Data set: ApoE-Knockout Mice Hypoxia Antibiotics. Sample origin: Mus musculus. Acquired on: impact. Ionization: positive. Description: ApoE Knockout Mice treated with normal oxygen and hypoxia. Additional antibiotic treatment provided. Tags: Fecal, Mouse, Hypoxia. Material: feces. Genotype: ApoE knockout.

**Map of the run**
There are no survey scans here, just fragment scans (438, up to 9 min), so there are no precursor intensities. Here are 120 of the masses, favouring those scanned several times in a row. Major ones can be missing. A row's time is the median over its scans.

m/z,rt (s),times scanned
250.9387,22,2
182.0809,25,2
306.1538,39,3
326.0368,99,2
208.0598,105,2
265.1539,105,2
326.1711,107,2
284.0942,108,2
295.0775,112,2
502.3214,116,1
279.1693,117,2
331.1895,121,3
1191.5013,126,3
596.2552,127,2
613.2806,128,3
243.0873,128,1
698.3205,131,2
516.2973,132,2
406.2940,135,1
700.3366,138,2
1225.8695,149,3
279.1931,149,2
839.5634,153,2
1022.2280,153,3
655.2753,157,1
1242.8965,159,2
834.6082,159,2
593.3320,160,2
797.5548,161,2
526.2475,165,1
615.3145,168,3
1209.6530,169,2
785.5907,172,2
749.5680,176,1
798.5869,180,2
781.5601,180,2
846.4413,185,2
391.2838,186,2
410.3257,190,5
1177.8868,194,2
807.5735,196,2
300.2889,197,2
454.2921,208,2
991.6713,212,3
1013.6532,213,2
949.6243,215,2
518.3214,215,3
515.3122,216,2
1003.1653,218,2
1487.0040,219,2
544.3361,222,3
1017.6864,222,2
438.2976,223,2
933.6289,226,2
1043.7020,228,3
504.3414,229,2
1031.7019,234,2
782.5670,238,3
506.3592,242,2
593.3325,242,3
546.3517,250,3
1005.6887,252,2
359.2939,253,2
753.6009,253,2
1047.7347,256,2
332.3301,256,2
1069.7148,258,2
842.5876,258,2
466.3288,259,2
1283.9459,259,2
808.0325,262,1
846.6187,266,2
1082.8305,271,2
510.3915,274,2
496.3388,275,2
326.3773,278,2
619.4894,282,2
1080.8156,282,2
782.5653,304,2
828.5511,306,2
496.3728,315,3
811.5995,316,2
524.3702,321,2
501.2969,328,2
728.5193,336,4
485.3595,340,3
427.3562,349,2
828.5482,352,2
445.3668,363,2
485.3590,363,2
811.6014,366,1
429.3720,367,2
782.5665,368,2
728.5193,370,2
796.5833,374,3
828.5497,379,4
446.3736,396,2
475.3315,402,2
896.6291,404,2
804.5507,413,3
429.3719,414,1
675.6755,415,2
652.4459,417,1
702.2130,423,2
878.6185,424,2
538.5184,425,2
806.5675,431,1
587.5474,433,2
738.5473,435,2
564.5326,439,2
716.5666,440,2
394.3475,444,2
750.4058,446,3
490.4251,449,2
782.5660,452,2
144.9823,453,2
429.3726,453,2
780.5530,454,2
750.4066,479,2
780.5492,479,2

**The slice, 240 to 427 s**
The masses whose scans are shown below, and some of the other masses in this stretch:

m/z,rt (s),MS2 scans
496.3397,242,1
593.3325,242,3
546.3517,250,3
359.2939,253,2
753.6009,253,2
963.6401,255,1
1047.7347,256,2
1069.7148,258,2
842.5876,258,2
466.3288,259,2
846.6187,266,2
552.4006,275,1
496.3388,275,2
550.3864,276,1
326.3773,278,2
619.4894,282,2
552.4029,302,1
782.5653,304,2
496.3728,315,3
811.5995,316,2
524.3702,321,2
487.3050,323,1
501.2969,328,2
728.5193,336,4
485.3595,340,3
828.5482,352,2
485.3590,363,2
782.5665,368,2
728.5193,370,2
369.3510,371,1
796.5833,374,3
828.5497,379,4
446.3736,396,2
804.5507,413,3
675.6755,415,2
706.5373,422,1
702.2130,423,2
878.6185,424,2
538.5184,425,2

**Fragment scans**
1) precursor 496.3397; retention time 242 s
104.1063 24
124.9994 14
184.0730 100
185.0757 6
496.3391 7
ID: [M+H]+ of LPC 16:0, C24H50NO7P (rule-based lipid annotation). The spectrum gives chain length, not branching or attachment site.
Annotated peaks: 104.1063: C5H14NO+ | 124.9994: C2H6O4P+ | 496.3391: C24H51NO7P+ precursor

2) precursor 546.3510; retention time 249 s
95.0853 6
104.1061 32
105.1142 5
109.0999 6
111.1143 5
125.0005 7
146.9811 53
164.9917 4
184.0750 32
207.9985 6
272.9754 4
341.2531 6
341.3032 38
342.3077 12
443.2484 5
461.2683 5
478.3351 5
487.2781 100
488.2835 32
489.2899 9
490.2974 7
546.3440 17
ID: Tentative: LPC 18:0 (C26H54NO7P, [M+Na]+). The spectrum gives chain length, not branching or attachment site. Compound class: lysophosphatidylcholine.
Annotated peaks: 95.0853: C7H11+ | 104.1061: C5H14NO+ | 109.0999: C8H13+ | 146.9811: C2H5NaO4P+ | 341.3032: C21H41O3+ | 487.2781: C23H45NaO7P+ (loss of C3H9N)

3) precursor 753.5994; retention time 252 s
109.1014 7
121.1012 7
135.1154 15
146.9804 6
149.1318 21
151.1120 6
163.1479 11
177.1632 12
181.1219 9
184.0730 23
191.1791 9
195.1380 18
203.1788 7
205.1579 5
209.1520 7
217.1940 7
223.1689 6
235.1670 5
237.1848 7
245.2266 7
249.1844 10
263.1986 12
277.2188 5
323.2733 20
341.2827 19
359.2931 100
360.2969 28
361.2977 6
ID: Composition C48H81O6+; not identified further. (p = 1.00). Likely class: Steroids and steroid derivatives.
Annotated peaks: 109.1014: C8H13+ | 121.1012: C9H13+ | 135.1154: C10H15+ | 149.1318: C11H17+ | 151.1120: C10H15O+ | 163.1479: C12H19+ | 177.1632: C13H21+ | 181.1219: C11H17O2+ | 191.1791: C14H23+ | 195.1380: C12H19O2+ | 203.1788: C15H23+ | 205.1579: C14H21O+ | 209.1520: C13H21O2+ | 217.1940: C16H25+ | 223.1689: C14H23O2+ | 237.1848: C15H25O2+ | 249.1844: C16H25O2+ | 263.1986: C17H27O2+ | 341.2827: C24H37O+ | 359.2931: C24H39O2+

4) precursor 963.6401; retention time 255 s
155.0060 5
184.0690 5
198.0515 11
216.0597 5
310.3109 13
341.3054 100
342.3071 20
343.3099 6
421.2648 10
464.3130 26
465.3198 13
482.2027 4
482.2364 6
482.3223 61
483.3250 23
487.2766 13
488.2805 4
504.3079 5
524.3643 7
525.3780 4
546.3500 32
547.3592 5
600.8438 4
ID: Composition C46H97N2O14P2+; not identified further. (p = 0.95). Likely class: Glycerophospholipids.
Annotated peaks: 198.0515: C5H13NO5P+ | 465.3198: C27H45O6+ | 482.3223: C23H49NO7P+

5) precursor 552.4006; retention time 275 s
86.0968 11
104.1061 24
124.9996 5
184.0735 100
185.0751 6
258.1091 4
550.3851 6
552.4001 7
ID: [M+H]+ of LPC 20:0, C28H58NO7P (rule-based lipid annotation). Branching and the place of the chain on the backbone are not determined.
Annotated peaks: 86.0968: C5H12N+ | 104.1061: C5H14NO+ | 124.9996: C2H6O4P+ | 258.1091: C8H21NO6P+ | 552.4001: C28H59NO7P+ precursor

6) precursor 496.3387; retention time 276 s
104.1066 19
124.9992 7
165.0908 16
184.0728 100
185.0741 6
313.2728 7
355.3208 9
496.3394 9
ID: Composition C24H51NO7P+; not identified further. (p = 1.00). Likely class: Glycerophospholipids.
Annotated peaks: 104.1066: C5H14NO+ | 124.9992: C2H6O4P+ | 165.0908: C10H13O2+ | 313.2728: C19H37O3+ | 496.3394: C24H51NO7P+ precursor

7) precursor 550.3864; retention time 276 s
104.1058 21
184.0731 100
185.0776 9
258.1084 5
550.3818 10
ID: [M+H]+ of LPC 20:1, C28H56NO7P (rule-based lipid annotation).
Annotated peaks: 104.1058: C5H14NO+ | 258.1084: C8H21NO6P+ | 550.3818: C28H57NO7P+ precursor

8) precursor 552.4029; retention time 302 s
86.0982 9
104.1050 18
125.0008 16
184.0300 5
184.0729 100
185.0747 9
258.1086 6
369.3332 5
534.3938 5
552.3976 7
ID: Fragments are those of a lysophosphatidylcholine. Mass fits LPC 20:0, C28H58NO7P, as [M+H]+. The spectrum gives chain length, not branching or attachment site.
Annotated peaks: 258.1086: C8H21NO6P+ | 369.3332: C23H45O3+ | 552.3976: C28H59NO7P+ precursor

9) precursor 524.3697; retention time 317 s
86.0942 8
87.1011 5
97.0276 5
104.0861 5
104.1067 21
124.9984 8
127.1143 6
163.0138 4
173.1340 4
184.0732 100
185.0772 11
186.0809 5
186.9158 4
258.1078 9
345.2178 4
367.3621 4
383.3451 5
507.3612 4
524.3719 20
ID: Composition C26H55NO7P+; not identified further. (p = 1.00). Likely class: Glycerophospholipids.
Annotated peaks: 97.0276: C5H5O2+ | 104.1067: C5H14NO+ | 124.9984: C2H6O4P+ | 163.0138: C5H8O4P+ | 524.3719: C26H55NO7P+ precursor

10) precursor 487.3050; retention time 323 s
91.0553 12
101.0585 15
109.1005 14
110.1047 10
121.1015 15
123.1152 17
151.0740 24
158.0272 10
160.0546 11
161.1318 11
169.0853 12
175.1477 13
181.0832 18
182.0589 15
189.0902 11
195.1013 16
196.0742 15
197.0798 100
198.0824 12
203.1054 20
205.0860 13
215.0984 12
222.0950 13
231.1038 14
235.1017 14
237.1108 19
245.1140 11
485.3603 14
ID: Composition C29H43O6+; not identified further. (p = 0.91).
Annotated peaks: 101.0585: C5H9O2+ | 109.1005: C8H13+ | 121.1015: C9H13+ | 151.0740: C9H11O2+ | 161.1318: C12H17+ | 169.0853: C9H13O3+ | 175.1477: C13H19+ | 189.0902: C12H13O2+ | 195.1013: C11H15O3+ | 197.0798: C10H13O4+ | 203.1054: C13H15O2+ | 205.0860: C12H13O3+ | 237.1108: C13H17O4+

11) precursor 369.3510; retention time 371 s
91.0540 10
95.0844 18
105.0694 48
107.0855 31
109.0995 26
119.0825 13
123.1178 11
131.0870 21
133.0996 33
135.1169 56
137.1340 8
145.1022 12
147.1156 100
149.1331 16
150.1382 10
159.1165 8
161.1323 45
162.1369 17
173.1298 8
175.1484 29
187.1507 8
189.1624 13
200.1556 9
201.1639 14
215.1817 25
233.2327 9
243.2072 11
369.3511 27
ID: Composition C27H45+; not identified further. (p = 1.00). Likely class: Steroids and steroid derivatives.
Candidates, with the chance of each: CC(C)CCCC(C)C1CCC2C3C=CC4=CCCCC4(C)C3CCC12C as [M+H]+, p=15% | C=CC(C(C)C)C(C)C1CCC2C3CC=C4CCCCC4(C)C3CCC12C as [M+H]+, p=10% | Cholesta-3,5-diene, CC(C)CCCC(C)C1CCC2C3CC=C4C=CCCC4(C)C3CCC12C as [M+H]+, p=5% | Allocholesterol, CC(C)CCCC(C)C1CCC2C3CCC4=CC(O)CCC4(C)C3CCC12C as [M+H-H2O]+, p=5% | CC(C)CCCC(C)C1CCC2C3CCC4=CCC=CC4(C)C3CCC12C as [M+H]+, p=5% | not listed, p=60%
Annotated peaks: 91.0540: C7H7+ | 95.0844: C7H11+ | 105.0694: C8H9+ | 107.0855: C8H11+ | 133.0996: C10H13+ | 135.1169: C10H15+ | 147.1156: C11H15+ | 159.1165: C12H15+ | 161.1323: C12H17+ | 189.1624: C14H21+ | 369.3511: C27H45+ precursor

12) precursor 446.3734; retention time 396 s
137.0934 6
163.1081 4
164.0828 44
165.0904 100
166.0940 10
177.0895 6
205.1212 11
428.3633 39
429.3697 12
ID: Best formula C27H47N3O2 as [M+H]+; not identified further.
Annotated peaks: 164.0828: C10H12O2+• | 165.0904: C10H13O2+ | 177.0895: C11H13O2+ | 205.1212: C13H17O2+ | 428.3633: C27H46N3O+ (loss of H2O) | 429.3697: C27H47N3O+•

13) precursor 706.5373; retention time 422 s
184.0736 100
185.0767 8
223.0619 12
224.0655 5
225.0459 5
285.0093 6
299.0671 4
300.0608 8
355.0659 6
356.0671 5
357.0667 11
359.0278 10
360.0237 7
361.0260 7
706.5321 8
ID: Level 3: PC 30:0 | C38H76NO8P | [M+H]+. Only the total of carbons and double bonds is known.

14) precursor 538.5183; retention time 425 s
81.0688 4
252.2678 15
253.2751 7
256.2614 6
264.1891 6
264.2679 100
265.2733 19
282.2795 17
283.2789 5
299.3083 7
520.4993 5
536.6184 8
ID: Fragments are those of a ceramide. Mass fits Cer 18:1;O2/16:0, C34H67NO3, as [M+H]+. Double-bond positions are not determined.
Annotated peaks: 81.0688: C6H9+ | 252.2678: C17H34N+ | 256.2614: C16H34NO+ | 264.2679: C18H34N+

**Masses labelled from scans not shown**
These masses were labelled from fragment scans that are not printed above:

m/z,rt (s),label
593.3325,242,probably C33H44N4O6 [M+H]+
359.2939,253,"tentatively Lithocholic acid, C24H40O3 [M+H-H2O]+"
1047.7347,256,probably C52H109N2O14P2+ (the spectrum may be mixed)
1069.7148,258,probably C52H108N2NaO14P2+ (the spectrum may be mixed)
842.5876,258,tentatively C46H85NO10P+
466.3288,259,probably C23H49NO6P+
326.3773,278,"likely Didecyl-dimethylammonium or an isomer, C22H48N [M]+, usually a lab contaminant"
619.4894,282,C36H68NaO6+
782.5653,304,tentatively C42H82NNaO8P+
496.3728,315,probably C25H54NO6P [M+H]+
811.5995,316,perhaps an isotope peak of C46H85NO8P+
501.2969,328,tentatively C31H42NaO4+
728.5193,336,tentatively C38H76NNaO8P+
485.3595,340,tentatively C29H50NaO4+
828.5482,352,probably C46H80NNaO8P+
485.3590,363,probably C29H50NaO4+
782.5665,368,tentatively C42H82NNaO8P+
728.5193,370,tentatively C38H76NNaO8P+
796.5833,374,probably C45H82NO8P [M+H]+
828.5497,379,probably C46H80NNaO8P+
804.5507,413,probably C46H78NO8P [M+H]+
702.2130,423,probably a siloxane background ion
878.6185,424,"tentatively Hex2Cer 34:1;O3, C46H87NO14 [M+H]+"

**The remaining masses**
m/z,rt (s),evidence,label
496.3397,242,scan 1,"LPC 16:0, C24H50NO7P [M+H]+"
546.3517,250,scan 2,"tentatively LPC 18:0 or an isomer, C26H54NO7P [M+Na]+"
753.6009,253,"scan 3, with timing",probably [2M+H]+ of the molecule that gives 359.2939 (tentatively Lithocholic acid)
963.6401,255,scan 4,C46H97N2O14P2+
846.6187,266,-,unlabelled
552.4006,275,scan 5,"LPC 20:0, C28H58NO7P [M+H]+"
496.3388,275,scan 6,C24H51NO7P+
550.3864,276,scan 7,"LPC 20:1, C28H56NO7P [M+H]+"
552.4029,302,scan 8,"LPC 20:0, C28H58NO7P [M+H]+"
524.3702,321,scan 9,C26H55NO7P+
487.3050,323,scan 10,C29H43O6+
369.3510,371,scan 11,C27H45+
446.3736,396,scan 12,probably C27H47N3O2 [M+H]+
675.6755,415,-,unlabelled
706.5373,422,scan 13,"PC 30:0, C38H76NO8P [M+H]+"
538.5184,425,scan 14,"Cer 18:1;O2/16:0, C34H67NO3 [M+H]+"

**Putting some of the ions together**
- At 253 s, 2 masses probably come from one molecule, tentatively Lithocholic acid (C24H40O3): 359.2939 [M+H-H2O]+ and 753.6009 [2M+H]+.